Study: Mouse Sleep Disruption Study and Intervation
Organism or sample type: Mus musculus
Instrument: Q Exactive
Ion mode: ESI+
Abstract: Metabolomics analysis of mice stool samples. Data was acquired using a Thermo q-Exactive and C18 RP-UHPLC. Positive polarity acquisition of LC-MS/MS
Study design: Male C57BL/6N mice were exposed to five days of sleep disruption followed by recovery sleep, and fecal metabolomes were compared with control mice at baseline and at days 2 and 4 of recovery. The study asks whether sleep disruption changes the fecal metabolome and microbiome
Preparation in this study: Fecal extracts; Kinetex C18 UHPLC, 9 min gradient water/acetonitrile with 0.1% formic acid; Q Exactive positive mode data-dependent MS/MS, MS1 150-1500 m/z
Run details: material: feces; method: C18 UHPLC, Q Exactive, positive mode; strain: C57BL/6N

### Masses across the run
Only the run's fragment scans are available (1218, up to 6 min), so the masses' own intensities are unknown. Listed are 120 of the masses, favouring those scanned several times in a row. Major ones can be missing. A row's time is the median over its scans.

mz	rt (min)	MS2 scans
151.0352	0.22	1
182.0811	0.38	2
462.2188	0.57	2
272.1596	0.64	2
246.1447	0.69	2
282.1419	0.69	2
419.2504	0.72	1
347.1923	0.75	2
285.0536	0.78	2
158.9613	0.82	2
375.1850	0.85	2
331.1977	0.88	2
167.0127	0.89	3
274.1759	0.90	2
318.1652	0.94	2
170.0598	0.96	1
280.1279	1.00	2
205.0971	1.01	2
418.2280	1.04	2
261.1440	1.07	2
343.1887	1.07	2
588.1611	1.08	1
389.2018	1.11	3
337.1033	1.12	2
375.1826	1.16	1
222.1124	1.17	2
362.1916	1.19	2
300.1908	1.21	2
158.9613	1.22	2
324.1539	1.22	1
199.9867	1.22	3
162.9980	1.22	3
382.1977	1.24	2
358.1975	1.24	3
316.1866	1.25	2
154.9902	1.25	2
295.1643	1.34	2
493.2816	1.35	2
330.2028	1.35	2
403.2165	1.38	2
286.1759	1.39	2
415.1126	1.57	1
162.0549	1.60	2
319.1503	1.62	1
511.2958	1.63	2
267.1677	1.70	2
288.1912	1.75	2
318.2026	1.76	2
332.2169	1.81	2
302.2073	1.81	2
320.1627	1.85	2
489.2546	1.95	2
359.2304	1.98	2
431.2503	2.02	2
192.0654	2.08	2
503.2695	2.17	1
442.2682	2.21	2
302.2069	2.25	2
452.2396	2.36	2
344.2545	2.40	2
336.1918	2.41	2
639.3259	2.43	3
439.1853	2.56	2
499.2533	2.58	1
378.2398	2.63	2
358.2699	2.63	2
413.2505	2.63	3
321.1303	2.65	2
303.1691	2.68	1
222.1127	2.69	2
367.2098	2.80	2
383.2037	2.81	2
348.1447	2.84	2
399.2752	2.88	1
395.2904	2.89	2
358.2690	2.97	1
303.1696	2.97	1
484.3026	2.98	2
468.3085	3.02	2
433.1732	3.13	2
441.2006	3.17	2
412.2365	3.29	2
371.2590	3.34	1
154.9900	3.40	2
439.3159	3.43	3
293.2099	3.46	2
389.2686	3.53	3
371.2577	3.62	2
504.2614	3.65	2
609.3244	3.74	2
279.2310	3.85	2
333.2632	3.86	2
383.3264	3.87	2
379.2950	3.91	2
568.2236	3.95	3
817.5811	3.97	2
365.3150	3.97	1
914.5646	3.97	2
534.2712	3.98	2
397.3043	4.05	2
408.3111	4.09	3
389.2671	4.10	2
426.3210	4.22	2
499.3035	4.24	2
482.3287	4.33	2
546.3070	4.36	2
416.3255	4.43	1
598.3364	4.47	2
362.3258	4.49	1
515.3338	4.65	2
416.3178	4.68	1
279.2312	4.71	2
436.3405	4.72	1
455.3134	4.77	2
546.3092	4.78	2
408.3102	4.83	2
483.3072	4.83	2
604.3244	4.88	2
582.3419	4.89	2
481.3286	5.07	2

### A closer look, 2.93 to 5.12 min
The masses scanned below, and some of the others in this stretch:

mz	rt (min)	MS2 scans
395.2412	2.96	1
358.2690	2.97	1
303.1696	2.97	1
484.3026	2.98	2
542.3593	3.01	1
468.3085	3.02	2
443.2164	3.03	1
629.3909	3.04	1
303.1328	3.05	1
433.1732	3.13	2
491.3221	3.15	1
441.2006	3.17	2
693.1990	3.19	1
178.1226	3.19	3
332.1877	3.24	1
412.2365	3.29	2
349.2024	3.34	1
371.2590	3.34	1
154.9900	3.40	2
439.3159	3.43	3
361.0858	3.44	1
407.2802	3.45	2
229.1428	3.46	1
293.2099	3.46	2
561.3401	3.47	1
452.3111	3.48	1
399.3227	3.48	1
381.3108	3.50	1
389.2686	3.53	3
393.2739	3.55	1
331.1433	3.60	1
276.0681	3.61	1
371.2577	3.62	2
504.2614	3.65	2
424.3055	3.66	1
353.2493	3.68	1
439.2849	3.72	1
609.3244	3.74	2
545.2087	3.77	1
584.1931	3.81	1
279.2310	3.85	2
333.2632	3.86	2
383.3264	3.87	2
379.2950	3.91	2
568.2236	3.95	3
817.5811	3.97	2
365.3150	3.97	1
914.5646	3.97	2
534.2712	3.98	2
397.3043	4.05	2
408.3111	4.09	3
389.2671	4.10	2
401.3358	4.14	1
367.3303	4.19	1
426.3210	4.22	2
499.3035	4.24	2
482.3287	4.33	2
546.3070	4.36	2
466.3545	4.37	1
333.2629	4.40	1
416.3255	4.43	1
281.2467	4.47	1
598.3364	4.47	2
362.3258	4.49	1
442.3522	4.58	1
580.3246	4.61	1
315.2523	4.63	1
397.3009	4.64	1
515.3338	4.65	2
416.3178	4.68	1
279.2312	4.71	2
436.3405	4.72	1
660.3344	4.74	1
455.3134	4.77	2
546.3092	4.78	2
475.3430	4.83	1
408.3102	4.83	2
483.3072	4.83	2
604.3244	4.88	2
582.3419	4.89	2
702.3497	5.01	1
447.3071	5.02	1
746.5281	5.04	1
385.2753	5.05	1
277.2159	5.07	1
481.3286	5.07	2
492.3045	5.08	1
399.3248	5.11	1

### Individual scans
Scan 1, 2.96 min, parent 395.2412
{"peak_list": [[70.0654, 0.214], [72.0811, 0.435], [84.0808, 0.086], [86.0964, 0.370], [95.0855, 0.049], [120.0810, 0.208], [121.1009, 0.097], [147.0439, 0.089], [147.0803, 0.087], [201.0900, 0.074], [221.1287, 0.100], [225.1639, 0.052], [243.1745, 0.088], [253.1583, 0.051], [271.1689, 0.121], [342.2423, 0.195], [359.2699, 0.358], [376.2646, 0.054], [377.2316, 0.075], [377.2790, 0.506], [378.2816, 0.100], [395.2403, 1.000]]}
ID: Mass differences fit H2O to 377.2316. Fragments with one fitting formula: 121.1009 C9H13+, 120.0810 C8H10N+, 95.0855 C7H11+, 86.0964 C5H12N+, 84.0808 C5H10N+, 72.0811 C4H10N+, 70.0654 C4H8N+.

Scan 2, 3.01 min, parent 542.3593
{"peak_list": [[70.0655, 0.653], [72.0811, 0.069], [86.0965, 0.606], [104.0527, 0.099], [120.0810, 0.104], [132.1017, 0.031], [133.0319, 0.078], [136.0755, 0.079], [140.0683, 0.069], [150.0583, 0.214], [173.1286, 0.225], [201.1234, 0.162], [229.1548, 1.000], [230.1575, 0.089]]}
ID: Fragments with one fitting formula: 120.0810 C8H10N+, 86.0965 C5H12N+, 72.0811 C4H10N+, 70.0655 C4H8N+.

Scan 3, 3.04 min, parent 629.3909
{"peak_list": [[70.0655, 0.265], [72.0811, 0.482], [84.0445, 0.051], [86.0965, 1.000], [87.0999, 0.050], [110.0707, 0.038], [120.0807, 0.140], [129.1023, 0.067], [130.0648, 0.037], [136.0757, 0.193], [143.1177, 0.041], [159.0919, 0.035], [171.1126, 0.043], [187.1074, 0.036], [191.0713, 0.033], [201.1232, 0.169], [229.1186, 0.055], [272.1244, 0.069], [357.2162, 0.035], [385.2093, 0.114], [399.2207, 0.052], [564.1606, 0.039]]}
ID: Likely formula C29H52N6O9 ([M+H]+, ion C29H53N6O9+). (p = 0.90).
Peak formulas, by exact mass:
- 399.2207 C13H31N6O8+
- 272.1244 C11H18N3O5+
- 201.1232 C9H17N2O3+
- 171.1126 C8H15N2O2+
- 143.1177 C7H15N2O+
- 136.0757 C8H10NO+
- 129.1023 C6H13N2O+
- 120.0807 C8H10N+
- 86.0965 C5H12N+
- 84.0445 C4H6NO+
- 72.0811 C4H10N+
- 70.0655 C4H8N+

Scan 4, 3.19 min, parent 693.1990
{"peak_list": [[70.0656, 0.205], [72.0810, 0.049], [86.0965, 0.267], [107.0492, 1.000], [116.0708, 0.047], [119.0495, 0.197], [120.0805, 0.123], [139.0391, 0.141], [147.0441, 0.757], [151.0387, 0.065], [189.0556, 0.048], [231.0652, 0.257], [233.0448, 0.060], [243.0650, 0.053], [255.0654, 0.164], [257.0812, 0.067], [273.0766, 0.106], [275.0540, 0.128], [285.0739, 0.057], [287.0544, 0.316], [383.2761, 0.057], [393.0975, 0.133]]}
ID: Fragments with one fitting formula: 120.0805 C8H10N+, 86.0965 C5H12N+, 70.0656 C4H8N+.

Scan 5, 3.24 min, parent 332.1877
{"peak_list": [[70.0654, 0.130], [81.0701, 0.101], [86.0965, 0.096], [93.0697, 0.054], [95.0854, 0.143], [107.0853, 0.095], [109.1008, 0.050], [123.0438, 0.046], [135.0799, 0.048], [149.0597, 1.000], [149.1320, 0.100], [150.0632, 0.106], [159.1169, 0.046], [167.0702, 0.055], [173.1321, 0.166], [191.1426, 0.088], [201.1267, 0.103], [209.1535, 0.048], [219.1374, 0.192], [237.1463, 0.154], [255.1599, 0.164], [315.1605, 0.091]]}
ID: Best ion formula, uncertain: C16H30NO4S+. This scan alone may not settle the call. (p = 0.85).
Peak formulas, by exact mass:
- 315.1605 C16H27O4S+ (NH3 lost)
- 255.1599 C14H23O4+ (C2H7NS lost)
- 219.1374 C14H19O2+
- 209.1535 C13H21O2+ (C3H9NO2S lost)
- 201.1267 C14H17O+
- 191.1426 C13H19O+
- 173.1321 C13H17+
- 167.0702 C9H11O3+
- 159.1169 C12H15+
- 149.1320 C11H17+ (C5H13NO4S lost)
- 149.0597 C9H9O2+
- 135.0799 C9H11O+
- 123.0438 C7H7O2+
- 109.1008 C8H13+
- 107.0853 C8H11+
- 95.0854 C7H11+
- 93.0697 C7H9+
- 81.0701 C6H9+

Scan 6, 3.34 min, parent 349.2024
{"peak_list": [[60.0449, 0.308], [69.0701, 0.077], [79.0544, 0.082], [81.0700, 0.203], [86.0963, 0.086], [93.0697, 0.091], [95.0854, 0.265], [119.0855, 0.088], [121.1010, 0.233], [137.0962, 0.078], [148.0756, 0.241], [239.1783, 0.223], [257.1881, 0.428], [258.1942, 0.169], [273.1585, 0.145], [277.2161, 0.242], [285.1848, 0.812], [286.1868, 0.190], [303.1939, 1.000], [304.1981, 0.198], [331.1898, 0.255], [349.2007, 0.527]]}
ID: Likely formula C20H28O5 ([M+H]+, ion C20H29O5+). (p = 0.95).
Peak formulas, by exact mass:
- 349.2007 precursor
- 331.1898 C20H27O4+ (H2O lost)
- 303.1939 C19H27O3+ (CH2O2 lost)
- 285.1848 C19H25O2+ (CH2O2 + H2O lost)
- 277.2161 C18H29O2+ (C2O3 lost)
- 239.1783 C18H23+ (C2H6O5 lost)
- 137.0962 C9H13O+
- 121.1010 C9H13+
- 119.0855 C9H11+
- 95.0854 C7H11+
- 93.0697 C7H9+
- 81.0700 C6H9+
- 79.0544 C6H7+
- 69.0701 C5H9+
Structure candidates for C20H28O5 [M+H]+, most likely first:
- Gibberellin A53, C=C1CC23CC1(O)CCC2C1(C)CCCC(C)(C(=O)O)C1C3C(=O)O 9%
- C=C1CC23CC1CCC2C1(CO)CCCC(C)(C(=O)O)C1C3C(=O)O 7%
- C=C1CC2(C=O)CC1CCC2C1(C)CCCC(C)(C(=O)O)C1C(=O)O 3%
- none of these 81%

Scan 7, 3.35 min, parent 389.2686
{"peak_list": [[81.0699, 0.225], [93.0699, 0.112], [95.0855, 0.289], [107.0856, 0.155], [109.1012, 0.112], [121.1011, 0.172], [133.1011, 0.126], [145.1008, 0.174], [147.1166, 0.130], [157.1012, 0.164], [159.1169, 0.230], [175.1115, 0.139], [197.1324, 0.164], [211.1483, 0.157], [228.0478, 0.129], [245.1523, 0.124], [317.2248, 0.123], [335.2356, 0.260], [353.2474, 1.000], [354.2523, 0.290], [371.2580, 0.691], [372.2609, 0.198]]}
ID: The ion is C24H37O4+. (p = 1.00).
Peak formulas, by exact mass:
- 371.2580 C24H35O3+ (H2O lost)
- 353.2474 C24H33O2+ (2 H2O lost)
- 335.2356 C24H31O+ (3 H2O lost)
- 317.2248 C24H29+
- 245.1523 C16H21O2+ (C8H16O2 lost)
- 211.1483 C16H19+ (C8H18O4 lost)
- 197.1324 C15H17+ (C9H20O4 lost)
- 175.1115 C12H15O+
- 159.1169 C12H15+
- 157.1012 C12H13+
- 147.1166 C11H15+
- 145.1008 C11H13+
- 133.1011 C10H13+
- 121.1011 C9H13+
- 109.1012 C8H13+
- 107.0856 C8H11+
- 95.0855 C7H11+
- 93.0699 C7H9+
- 81.0699 C6H9+

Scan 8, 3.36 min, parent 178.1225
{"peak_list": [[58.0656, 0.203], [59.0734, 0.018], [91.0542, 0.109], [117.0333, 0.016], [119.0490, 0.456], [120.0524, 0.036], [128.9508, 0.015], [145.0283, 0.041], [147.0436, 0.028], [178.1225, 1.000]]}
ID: The ion is C11H16NO+. (p = 1.00).
Peak formulas, by exact mass:
- 178.1225 precursor
- 119.0490 C8H7O+ (C3H9N lost)
- 91.0542 C7H7+ (C4H9NO lost)
- 58.0656 C3H8N+ (C8H8O lost)
Structure candidates for C11H16NO [M]+, most likely first:
- (3-formylphenyl)methyl-trimethylazanium, C[N+](C)(C)Cc1cccc(C=O)c1 34%
- (2-formylphenyl)methyl-trimethylazanium, C[N+](C)(C)Cc1ccccc1C=O 27%
- trimethyl(phenacyl)azanium, C[N+](C)(C)CC(=O)c1ccccc1 16%
- (4-formylphenyl)methyl-trimethylazanium, C[N+](C)(C)Cc1ccc(C=O)cc1 4%
- none of these 19%

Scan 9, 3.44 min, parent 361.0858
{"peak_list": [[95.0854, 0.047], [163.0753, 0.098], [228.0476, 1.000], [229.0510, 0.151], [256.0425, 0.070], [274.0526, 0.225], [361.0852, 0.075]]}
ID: Tentative formulas, best first: C17H17N2O5S+ 0.33.

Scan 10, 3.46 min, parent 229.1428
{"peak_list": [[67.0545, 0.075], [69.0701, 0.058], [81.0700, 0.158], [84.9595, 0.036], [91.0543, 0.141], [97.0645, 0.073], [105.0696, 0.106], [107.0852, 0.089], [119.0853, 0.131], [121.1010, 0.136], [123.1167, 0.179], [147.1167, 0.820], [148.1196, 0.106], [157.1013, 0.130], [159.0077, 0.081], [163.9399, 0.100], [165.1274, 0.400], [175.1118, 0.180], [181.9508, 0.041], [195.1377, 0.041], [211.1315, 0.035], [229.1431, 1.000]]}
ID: Tentative: FA 12:2;O2 (C12H20O4, [M+H]+). Only the carbons, unsaturation and extra oxygens of the chain are known.
Peak formulas, by exact mass:
- 229.1431 precursor
- 175.1118 C12H15O+ (3 H2O lost)
- 165.1274 C11H17O+ (CH2O2 + H2O lost)
- 157.1013 C12H13+
- 147.1167 C11H15+
- 123.1167 C9H15+ (C3H6O4 lost)
- 121.1010 C9H13+ (C3H8O4 lost)
- 119.0853 C9H11+
- 107.0852 C8H11+ (C4H10O4 lost)
- 105.0696 C8H9+
- 97.0645 C6H9O+ (C6H12O3 lost)
- 91.0543 C7H7+
- 81.0700 C6H9+ (C6H12O4 lost)
- 69.0701 C5H9+ (C7H12O4 lost)
- 67.0545 C5H7+ (C7H14O4 lost)

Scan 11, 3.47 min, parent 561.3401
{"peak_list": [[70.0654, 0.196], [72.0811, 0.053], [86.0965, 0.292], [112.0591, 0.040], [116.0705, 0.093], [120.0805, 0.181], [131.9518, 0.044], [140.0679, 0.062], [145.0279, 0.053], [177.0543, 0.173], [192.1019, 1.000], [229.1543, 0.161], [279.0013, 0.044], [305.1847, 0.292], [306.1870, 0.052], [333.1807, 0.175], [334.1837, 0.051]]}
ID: Fragments with one fitting formula: 120.0805 C8H10N+, 116.0705 C5H10NO2+, 86.0965 C5H12N+, 72.0811 C4H10N+, 70.0654 C4H8N+.

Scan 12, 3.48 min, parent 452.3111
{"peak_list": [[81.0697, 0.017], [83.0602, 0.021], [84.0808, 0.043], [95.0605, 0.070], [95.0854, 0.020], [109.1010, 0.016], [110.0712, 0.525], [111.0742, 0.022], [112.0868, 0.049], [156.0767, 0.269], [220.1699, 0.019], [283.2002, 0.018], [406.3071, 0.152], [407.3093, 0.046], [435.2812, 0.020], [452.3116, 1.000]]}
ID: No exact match. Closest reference: FA 18:2 amide of histidine ([M+H]+ 418.3064), shifted by +34.0055 (+H2O2). Formula C24H41N3O5, [M+H]+. The formula is firmer than the structure.
Peak formulas, by exact mass:
- 452.3116 precursor
- 406.3071 C23H40N3O3+ (CH2O2 lost)
- 156.0767 C6H10N3O2+
- 112.0868 C5H10N3+
- 110.0712 C5H8N3+
- 95.0854 C7H11+
- 95.0605 C5H7N2+
- 83.0602 C4H7N2+
- 81.0697 C6H9+

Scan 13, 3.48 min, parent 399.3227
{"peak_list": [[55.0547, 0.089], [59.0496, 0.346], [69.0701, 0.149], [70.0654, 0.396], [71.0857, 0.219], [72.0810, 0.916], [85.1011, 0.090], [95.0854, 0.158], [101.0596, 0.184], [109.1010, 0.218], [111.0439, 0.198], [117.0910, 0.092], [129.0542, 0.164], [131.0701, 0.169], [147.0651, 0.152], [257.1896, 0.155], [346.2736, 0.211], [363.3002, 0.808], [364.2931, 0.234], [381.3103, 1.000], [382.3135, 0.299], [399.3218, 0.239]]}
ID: Likely formula C22H42N2O4 ([M+H]+, ion C22H43N2O4+). (p = 0.90).
Peak formulas, by exact mass:
- 399.3218 precursor
- 381.3103 C22H41N2O3+ (H2O lost)
- 363.3002 C22H39N2O2+ (2 H2O lost)
- 346.2736 C22H36NO2+ (2 H2O + NH3 lost)
- 147.0651 C6H11O4+
- 131.0701 C6H11O3+
- 129.0542 C6H9O3+
- 117.0910 C6H13O2+
- 111.0439 C6H7O2+
- 109.1010 C8H13+
- 101.0596 C5H9O2+
- 95.0854 C7H11+
- 85.1011 C6H13+
- 72.0810 C4H10N+
- 71.0857 C5H11+
- 70.0654 C4H8N+
- 69.0701 C5H9+
- 59.0496 C3H7O+
- 55.0547 C4H7+

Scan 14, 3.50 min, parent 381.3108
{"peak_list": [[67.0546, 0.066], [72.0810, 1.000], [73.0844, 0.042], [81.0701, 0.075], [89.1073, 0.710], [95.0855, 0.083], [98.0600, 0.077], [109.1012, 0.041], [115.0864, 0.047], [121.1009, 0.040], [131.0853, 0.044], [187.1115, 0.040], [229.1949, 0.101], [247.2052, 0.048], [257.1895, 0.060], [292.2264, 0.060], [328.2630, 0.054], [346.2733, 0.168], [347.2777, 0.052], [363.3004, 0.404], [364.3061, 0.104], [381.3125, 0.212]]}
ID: Elutes with scan 13, and the two masses fit one molecule, C22H42N2O4, as [M+H]+ there and [M+H-H2O]+ here. That would make the ion C22H41N2O3+.
Peak formulas, by exact mass:
- 381.3125 precursor
- 363.3004 C22H39N2O2+ (H2O lost)
- 346.2733 C22H36NO2+ (H2O + NH3 lost)
- 328.2630 C22H34NO+ (2 H2O + NH3 lost)
- 292.2264 C18H30NO2+ (C4H11NO lost)
- 247.2052 C17H27O+ (C5H14N2O2 lost)
- 131.0853 C10H11+
- 115.0864 C5H11N2O+
- 109.1012 C8H13+
- 98.0600 C5H8NO+
- 95.0855 C7H11+
- 89.1073 C4H13N2+
- 81.0701 C6H9+
- 72.0810 C4H10N+
- 67.0546 C5H7+

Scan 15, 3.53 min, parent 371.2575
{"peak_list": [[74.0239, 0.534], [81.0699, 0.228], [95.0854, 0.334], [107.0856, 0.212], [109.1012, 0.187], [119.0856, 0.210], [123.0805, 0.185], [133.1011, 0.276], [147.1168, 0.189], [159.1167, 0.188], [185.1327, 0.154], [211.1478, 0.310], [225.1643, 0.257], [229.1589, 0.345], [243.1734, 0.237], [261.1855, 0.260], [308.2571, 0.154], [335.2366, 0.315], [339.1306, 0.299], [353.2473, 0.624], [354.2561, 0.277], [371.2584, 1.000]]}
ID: The ion is C24H35O3+. (p = 1.00). Class: Steroids and steroid derivatives. May be an in-source fragment.
Peak formulas, by exact mass:
- 371.2584 precursor
- 354.2561 C24H34O2+•
- 353.2473 C24H33O2+ (H2O lost)
- 335.2366 C24H31O+ (2 H2O lost)
- 261.1855 C17H25O2+ (C7H10O lost)
- 243.1734 C17H23O+ (C7H12O2 lost)
- 229.1589 C16H21O+ (C8H14O2 lost)
- 225.1643 C17H21+ (C7H14O3 lost)
- 211.1478 C16H19+ (C8H16O3 lost)
- 185.1327 C14H17+ (C10H18O3 lost)
- 159.1167 C12H15+
- 147.1168 C11H15+
- 133.1011 C10H13+
- 123.0805 C8H11O+
- 119.0856 C9H11+
- 109.1012 C8H13+
- 107.0856 C8H11+
- 95.0854 C7H11+
- 81.0699 C6H9+

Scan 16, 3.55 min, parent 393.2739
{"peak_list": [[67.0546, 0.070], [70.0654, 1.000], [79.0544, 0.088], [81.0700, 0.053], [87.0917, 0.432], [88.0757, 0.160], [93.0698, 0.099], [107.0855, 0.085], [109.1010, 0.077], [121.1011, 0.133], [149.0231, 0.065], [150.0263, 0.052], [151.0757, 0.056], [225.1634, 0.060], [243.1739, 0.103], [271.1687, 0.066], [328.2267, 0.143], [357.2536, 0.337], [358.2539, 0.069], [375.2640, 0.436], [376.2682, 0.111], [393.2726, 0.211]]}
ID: Likely formula C22H36N2O4 ([M+H]+, ion C22H37N2O4+). (p = 0.84).
Peak formulas, by exact mass:
- 393.2726 precursor
- 375.2640 C22H35N2O3+ (H2O lost)
- 357.2536 C22H33N2O2+ (2 H2O lost)
- 328.2267 C21H30NO2+
- 243.1739 C17H23O+ (C5H14N2O3 lost)
- 151.0757 C9H11O2+
- 149.0231 C8H5O3+
- 121.1011 C9H13+
- 109.1010 C8H13+
- 107.0855 C8H11+
- 93.0698 C7H9+
- 88.0757 C4H10NO+
- 87.0917 C4H11N2+
- 81.0700 C6H9+
- 79.0544 C6H7+
- 70.0654 C4H8N+
- 67.0546 C5H7+

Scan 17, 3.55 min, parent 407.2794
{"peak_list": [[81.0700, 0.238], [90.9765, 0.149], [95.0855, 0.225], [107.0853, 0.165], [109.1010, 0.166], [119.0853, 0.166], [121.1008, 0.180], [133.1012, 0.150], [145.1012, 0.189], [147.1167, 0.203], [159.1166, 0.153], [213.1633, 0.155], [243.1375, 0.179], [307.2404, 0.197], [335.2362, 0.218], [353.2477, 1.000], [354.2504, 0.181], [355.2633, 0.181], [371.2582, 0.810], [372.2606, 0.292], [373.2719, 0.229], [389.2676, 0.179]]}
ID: Formula C24H38O5, ion [M+H]+. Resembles 3-alpha-7-beta-12-keto (CC(CCC(=O)O)C1CCC2C3C(O)CC4CC(O)CCC4(C)C3CC(=O)C12C) but not peak for peak; possibly an isomer.
Peak formulas, by exact mass:
- 389.2676 C24H37O4+ (H2O lost)
- 371.2582 C24H35O3+ (2 H2O lost)
- 353.2477 C24H33O2+ (3 H2O lost)
- 335.2362 C24H31O+
- 307.2404 C23H31+
- 213.1633 C16H21+ (C8H18O5 lost)
- 159.1166 C12H15+
- 147.1167 C11H15+
- 145.1012 C11H13+
- 133.1012 C10H13+
- 121.1008 C9H13+
- 119.0853 C9H11+
- 109.1010 C8H13+
- 107.0853 C8H11+
- 95.0855 C7H11+
- 81.0700 C6H9+

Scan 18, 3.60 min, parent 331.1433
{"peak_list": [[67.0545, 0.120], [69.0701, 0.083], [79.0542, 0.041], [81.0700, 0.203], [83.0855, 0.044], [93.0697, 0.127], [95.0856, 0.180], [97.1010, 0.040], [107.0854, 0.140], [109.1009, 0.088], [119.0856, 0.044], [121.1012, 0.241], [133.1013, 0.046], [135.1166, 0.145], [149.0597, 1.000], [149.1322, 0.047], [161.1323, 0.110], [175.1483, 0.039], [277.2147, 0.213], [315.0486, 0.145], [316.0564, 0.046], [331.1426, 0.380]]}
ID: Fragments with one fitting formula: 161.1323 C12H17+, 135.1166 C10H15+, 121.1012 C9H13+, 109.1009 C8H13+, 107.0854 C8H11+, 95.0856 C7H11+, 93.0697 C7H9+, 81.0700 C6H9+, 69.0701 C5H9+, 67.0545 C5H7+. Tentative formulas, best first: C21H19N2O2+ 0.27.

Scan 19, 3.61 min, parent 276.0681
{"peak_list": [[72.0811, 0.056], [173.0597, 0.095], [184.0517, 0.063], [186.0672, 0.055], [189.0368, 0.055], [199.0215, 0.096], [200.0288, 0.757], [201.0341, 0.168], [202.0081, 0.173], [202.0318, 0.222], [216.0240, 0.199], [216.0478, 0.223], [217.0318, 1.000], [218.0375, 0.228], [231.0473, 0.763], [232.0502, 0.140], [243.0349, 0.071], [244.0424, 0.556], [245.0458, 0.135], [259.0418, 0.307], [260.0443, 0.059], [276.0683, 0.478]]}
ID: The ion is C14H14NO3S+. (p = 0.90).
Peak formulas, by exact mass:
- 276.0683 precursor
- 259.0418 C14H11O3S+ (NH3 lost)
- 244.0424 C13H10NO2S+ (CH4O lost)
- 231.0473 C13H11O2S+ (CH3NO lost)
- 217.0318 C12H9O2S+ (C2H5NO lost)
- 216.0478 C12H10NOS+ (C2H4O2 lost)
- 216.0240 C12H8O2S+•
- 202.0081 C11H6O2S+•
- 200.0288 C12H8OS+•
- 199.0215 C12H7OS+ (C2H7NO2 lost)
- 189.0368 C11H9OS+ (C3H5NO2 lost)
- 173.0597 C11H9O2+ (C3H5NOS lost)

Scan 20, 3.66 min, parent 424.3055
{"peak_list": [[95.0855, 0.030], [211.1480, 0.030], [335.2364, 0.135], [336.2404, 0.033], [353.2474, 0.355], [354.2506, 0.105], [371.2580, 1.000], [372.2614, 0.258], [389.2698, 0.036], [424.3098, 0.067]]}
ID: [M+NH4]+ of C24H38O5; probably 3-Dehydrocholic acid, CC(CCC(=O)O)C1CCC2C3C(O)CC4CC(=O)CCC4(C)C3CC(O)C12C or a near isomer. (p = 0.88).
Peak formulas, by exact mass:
- 424.3098 precursor
- 371.2580 C24H35O3+ (2 H2O + NH3 lost)
- 353.2474 C24H33O2+
- 335.2364 C24H31O+
Structure candidates for C24H38O5 [M+NH4]+, most likely first:
- 3-Dehydrocholic acid, CC(CCC(=O)O)C1CCC2C3C(O)CC4CC(=O)CCC4(C)C3CC(O)C12C 39%
- none of these 61%

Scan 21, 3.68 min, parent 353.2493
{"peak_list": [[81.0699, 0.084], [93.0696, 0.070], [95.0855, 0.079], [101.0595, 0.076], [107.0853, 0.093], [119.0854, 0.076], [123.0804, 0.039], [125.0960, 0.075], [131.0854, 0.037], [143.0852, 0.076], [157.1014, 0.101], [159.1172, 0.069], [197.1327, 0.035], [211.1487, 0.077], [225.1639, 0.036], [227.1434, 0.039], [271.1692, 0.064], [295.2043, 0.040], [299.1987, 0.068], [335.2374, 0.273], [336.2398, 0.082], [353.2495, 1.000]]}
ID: Best ion formula, uncertain: C24H33O2+. (p = 0.78).
Peak formulas, by exact mass:
- 353.2495 precursor
- 335.2374 C24H31O+ (H2O lost)
- 299.1987 C20H27O2+ (C4H6 lost)
- 295.2043 C21H27O+ (C3H6O lost)
- 271.1692 C18H23O2+ (C6H10 lost)
- 227.1434 C16H19O+ (C8H14O lost)
- 225.1639 C17H21+ (C7H12O2 lost)
- 211.1487 C16H19+ (C8H14O2 lost)
- 197.1327 C15H17+ (C9H16O2 lost)
- 159.1172 C12H15+ (C12H18O2 lost)
- 157.1014 C12H13+ (C12H20O2 lost)
- 143.0852 C11H11+
- 131.0854 C10H11+
- 125.0960 C8H13O+
- 123.0804 C8H11O+
- 119.0854 C9H11+
- 107.0853 C8H11+
- 101.0595 C5H9O2+
- 95.0855 C7H11+
- 93.0696 C7H9+
- 81.0699 C6H9+

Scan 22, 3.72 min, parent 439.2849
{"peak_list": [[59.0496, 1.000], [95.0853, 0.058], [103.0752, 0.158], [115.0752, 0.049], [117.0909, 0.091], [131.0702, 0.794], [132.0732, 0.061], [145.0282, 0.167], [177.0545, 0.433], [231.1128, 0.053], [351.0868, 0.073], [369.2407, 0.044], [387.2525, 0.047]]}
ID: Fragments with one fitting formula: 95.0853 C7H11+, 59.0496 C3H7O+. Tentative formulas, best first: C28H39O4+ 0.42.

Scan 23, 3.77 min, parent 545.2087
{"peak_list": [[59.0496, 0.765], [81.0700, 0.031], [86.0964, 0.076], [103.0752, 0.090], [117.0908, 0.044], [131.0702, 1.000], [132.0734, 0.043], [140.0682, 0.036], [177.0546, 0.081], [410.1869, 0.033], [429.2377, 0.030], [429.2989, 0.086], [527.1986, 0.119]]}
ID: Mass differences fit H2O to 527.1986. Tentative formulas, best first: C25H34N2NaO10+ 0.67; C27H33N2O10+ 0.08. Top candidate: [M+Na]+ of C25H34N2O10. If C25H34N2NaO10+: fragment formulas: 527.1986 C25H32N2NaO9+, 177.0546 C10H9O3+, 131.0702 C6H11O3+, 117.0908 C6H13O2+, 103.0752 C5H11O2+, 86.0964 C5H12N+, 59.0496 C3H7O+.

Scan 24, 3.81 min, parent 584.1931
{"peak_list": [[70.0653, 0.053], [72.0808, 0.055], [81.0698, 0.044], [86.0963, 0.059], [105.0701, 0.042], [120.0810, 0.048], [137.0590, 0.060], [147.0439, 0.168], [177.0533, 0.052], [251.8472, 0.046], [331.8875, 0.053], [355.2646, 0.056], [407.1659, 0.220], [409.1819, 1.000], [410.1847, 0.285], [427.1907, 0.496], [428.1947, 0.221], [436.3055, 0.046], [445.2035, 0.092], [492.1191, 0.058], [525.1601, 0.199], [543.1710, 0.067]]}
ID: Fragments with one fitting formula: 86.0963 C5H12N+, 72.0808 C4H10N+, 70.0653 C4H8N+.

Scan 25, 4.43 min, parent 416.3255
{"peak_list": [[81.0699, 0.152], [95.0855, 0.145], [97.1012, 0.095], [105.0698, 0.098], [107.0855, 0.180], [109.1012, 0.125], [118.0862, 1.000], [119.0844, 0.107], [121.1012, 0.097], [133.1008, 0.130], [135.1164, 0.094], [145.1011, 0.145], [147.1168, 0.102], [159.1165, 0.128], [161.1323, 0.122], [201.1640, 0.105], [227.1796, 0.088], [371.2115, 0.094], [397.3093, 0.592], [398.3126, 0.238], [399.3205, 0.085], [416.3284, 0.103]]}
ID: Best ion formula, uncertain: C27H43O3+. What was isolated is the M+1 isotope of that ion. (p = 0.77)

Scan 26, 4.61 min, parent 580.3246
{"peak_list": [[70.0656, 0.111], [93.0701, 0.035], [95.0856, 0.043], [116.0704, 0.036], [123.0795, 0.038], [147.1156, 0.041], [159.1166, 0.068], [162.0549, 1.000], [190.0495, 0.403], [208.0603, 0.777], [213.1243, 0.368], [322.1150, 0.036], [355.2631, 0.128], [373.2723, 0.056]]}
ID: Fragments with one fitting formula: 159.1166 C12H15+, 70.0656 C4H8N+. Tentative formulas, best first: C27H51NO10P+ 0.42.

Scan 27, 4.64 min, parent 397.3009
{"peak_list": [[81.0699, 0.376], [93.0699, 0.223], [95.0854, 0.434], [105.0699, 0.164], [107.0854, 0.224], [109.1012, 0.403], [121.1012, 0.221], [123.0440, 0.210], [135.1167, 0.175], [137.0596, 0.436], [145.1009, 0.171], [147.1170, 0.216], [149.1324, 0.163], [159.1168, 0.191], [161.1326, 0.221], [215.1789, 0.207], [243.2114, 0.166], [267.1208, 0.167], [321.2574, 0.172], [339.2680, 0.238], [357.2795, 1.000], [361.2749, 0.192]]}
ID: Fragments with one fitting formula: 161.1326 C12H17+, 159.1168 C12H15+, 149.1324 C11H17+, 147.1170 C11H15+, 145.1009 C11H13+, 135.1167 C10H15+, 121.1012 C9H13+, 109.1012 C8H13+, 107.0854 C8H11+, 105.0699 C8H9+, 95.0854 C7H11+, 93.0699 C7H9+, 81.0699 C6H9+.

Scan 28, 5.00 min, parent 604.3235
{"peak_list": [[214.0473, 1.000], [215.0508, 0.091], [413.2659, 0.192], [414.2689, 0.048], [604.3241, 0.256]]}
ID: Best ion formula, uncertain: C34H47NNaO7+. (p = 0.64).
Peak formulas, by exact mass:
- 604.3241 precursor
- 214.0473 C10H9NNaO3+
Structure candidates for C34H47NO7 [M+Na]+, most likely first:
- CC(CCC(=O)O)C1CCC2C3C(O)CC4CC(OC(=O)CC5C(=O)Nc6ccccc65)CCC4(C)C3CC(O)C12C (in silico) 23%
- none of these 77%

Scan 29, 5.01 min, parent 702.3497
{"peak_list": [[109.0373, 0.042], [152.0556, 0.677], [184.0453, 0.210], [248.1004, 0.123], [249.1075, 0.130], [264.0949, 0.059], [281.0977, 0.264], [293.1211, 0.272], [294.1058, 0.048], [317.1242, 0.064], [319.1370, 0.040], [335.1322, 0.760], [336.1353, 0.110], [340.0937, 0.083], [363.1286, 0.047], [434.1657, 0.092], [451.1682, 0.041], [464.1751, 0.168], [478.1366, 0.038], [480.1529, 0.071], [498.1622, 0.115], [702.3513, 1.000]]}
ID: Likely formula C33H53N5O8S ([M+Na]+, ion C33H53N5NaO8S+). (p = 0.76).
Peak formulas, by exact mass:
- 702.3513 precursor
- 451.1682 C23H28N2NaO4S+
- 249.1075 C9H17N2O6+
- 109.0373 C3H6N2NaO+

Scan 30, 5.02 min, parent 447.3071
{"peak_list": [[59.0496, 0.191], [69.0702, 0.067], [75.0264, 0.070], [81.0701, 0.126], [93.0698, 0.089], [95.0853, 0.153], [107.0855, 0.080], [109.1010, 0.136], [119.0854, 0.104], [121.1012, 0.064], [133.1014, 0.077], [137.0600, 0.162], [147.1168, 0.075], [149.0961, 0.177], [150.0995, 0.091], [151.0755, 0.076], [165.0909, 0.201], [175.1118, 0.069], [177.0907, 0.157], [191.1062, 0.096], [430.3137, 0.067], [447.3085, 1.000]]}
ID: Likely formula C25H44O5 ([M+Na]+, ion C25H44NaO5+). This ion alone may not settle the call. (p = 0.85).
Peak formulas, by exact mass:
- 447.3085 precursor
- 191.1062 C12H15O2+
- 177.0907 C11H13O2+
- 175.1118 C12H15O+
- 165.0909 C10H13O2+
- 151.0755 C9H11O2+
- 149.0961 C10H13O+
- 147.1168 C11H15+
- 137.0600 C8H9O2+
- 133.1014 C10H13+
- 121.1012 C9H13+
- 119.0854 C9H11+
- 109.1010 C8H13+
- 107.0855 C8H11+
- 95.0853 C7H11+
- 93.0698 C7H9+
- 81.0701 C6H9+
- 69.0702 C5H9+
- 59.0496 C3H7O+

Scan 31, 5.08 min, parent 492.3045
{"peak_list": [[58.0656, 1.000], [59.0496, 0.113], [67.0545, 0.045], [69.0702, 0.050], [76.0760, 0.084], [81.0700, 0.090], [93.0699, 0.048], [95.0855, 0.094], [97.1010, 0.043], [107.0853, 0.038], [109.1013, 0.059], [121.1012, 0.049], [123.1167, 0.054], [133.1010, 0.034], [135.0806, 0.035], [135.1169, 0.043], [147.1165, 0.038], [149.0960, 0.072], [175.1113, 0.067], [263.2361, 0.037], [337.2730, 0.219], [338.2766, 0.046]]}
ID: Fragments with one fitting formula: 123.1167 C9H15+, 109.1013 C8H13+, 95.0855 C7H11+, 81.0700 C6H9+, 76.0760 C3H10NO+, 69.0702 C5H9+, 59.0496 C3H7O+, 58.0656 C3H8N+.

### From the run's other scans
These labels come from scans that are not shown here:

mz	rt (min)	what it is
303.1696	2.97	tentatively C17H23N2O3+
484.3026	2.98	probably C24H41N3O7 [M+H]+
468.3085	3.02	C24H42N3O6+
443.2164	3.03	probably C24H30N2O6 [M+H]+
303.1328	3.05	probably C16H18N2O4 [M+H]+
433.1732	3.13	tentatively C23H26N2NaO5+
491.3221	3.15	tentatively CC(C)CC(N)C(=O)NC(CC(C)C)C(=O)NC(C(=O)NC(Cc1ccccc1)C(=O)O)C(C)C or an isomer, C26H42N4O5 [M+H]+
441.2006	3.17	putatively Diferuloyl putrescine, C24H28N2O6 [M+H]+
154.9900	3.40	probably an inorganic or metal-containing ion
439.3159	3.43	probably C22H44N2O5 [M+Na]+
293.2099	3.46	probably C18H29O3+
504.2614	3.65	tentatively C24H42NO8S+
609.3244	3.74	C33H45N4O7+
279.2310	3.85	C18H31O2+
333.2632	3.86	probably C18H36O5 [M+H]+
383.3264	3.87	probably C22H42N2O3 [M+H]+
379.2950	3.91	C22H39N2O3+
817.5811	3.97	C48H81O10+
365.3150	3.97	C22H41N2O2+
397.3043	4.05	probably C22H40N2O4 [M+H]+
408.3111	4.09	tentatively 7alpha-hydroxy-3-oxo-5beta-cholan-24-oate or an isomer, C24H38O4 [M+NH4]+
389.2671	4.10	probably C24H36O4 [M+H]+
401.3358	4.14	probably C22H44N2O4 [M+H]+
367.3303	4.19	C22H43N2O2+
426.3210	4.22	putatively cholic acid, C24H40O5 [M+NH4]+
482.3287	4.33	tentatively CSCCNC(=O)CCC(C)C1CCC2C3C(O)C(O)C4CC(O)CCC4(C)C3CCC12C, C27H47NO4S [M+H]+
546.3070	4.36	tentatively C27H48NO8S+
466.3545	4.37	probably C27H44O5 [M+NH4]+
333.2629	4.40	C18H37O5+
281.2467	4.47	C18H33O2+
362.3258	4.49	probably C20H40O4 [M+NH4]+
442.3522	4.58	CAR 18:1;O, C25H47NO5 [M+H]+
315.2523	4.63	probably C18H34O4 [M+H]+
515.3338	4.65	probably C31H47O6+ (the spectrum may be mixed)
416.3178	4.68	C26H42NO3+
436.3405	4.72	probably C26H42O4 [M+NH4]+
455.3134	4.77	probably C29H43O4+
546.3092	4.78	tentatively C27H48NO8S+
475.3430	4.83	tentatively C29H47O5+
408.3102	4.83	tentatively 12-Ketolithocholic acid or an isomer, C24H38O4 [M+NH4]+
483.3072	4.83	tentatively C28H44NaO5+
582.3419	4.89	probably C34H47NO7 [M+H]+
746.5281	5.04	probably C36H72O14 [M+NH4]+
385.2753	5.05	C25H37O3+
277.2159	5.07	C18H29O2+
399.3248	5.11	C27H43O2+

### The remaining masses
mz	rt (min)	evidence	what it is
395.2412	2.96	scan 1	unknown
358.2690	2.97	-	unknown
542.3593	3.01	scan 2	unknown
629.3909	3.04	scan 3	probably C29H52N6O9 [M+H]+
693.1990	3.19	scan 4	unknown
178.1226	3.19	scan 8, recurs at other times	C11H16NO+ (perhaps background, or a peak's tail)
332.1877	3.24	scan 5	tentatively C16H30NO4S+
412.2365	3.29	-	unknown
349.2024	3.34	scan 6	probably C20H28O5 [M+H]+
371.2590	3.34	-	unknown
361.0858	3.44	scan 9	unknown
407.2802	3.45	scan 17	tentatively 3-alpha-7-beta-12-keto or an isomer, C24H38O5 [M+H]+
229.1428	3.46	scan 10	tentatively FA 12:2;O2 or an isomer, C12H20O4 [M+H]+
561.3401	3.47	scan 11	unknown
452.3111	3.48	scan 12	probably C24H41N3O5 [M+H]+
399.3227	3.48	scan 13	probably C22H42N2O4 [M+H]+
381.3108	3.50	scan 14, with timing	probably [M+H-H2O]+ of the molecule that gives 399.3227 (C22H42N2O4)
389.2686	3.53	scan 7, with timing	probably [M+H-H2O]+ of the molecule that gives 407.2802 (tentatively 3-alpha-7-beta-12-keto or an isomer)
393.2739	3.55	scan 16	probably C22H36N2O4 [M+H]+
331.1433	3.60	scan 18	unknown
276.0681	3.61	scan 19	C14H14NO3S+
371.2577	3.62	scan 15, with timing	probably [M+H-2H2O]+ of the molecule that gives 424.3055 (likely 3-Dehydrocholic acid or an isomer)
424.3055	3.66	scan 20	likely 3-Dehydrocholic acid or an isomer, C24H38O5 [M+NH4]+
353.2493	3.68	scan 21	tentatively C24H33O2+
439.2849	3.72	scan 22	unknown
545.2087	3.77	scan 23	unknown
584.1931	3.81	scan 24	unknown
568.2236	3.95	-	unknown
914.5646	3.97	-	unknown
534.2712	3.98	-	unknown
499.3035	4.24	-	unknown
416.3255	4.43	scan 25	perhaps an isotope peak of C27H43O3+
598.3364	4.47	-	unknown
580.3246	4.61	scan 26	unknown
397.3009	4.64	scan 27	unknown
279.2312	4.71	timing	probably [M+H-2H2O]+ of the molecule that gives 315.2523 (C18H34O4)
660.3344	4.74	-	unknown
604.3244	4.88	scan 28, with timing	probably [M+Na]+ of the molecule that gives 582.3419 (C34H47NO7)
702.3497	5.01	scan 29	probably C33H53N5O8S [M+Na]+
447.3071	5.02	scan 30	probably C25H44O5 [M+Na]+
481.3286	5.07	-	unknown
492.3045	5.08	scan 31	unknown

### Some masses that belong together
- At 3.45 min, 2 masses probably come from one molecule, tentatively 3-alpha-7-beta-12-keto or an isomer (C24H38O5): 407.2802 [M+H]+ and 389.2686 [M+H-H2O]+.
- At 3.48 min, 2 masses probably come from one molecule, C22H42N2O4: 399.3227 [M+H]+ and 381.3108 [M+H-H2O]+.
- At 3.66 min, 2 masses probably come from one molecule, likely 3-Dehydrocholic acid or an isomer (C24H38O5): 424.3055 [M+NH4]+ and 371.2577 [M+H-2H2O]+.
- At 4.63 min, 2 masses probably come from one molecule, C18H34O4: 315.2523 [M+H]+ and 279.2312 [M+H-2H2O]+.
- At 4.89 min, 2 masses probably come from one molecule, C34H47NO7: 582.3419 [M+H]+ and 604.3244 [M+Na]+.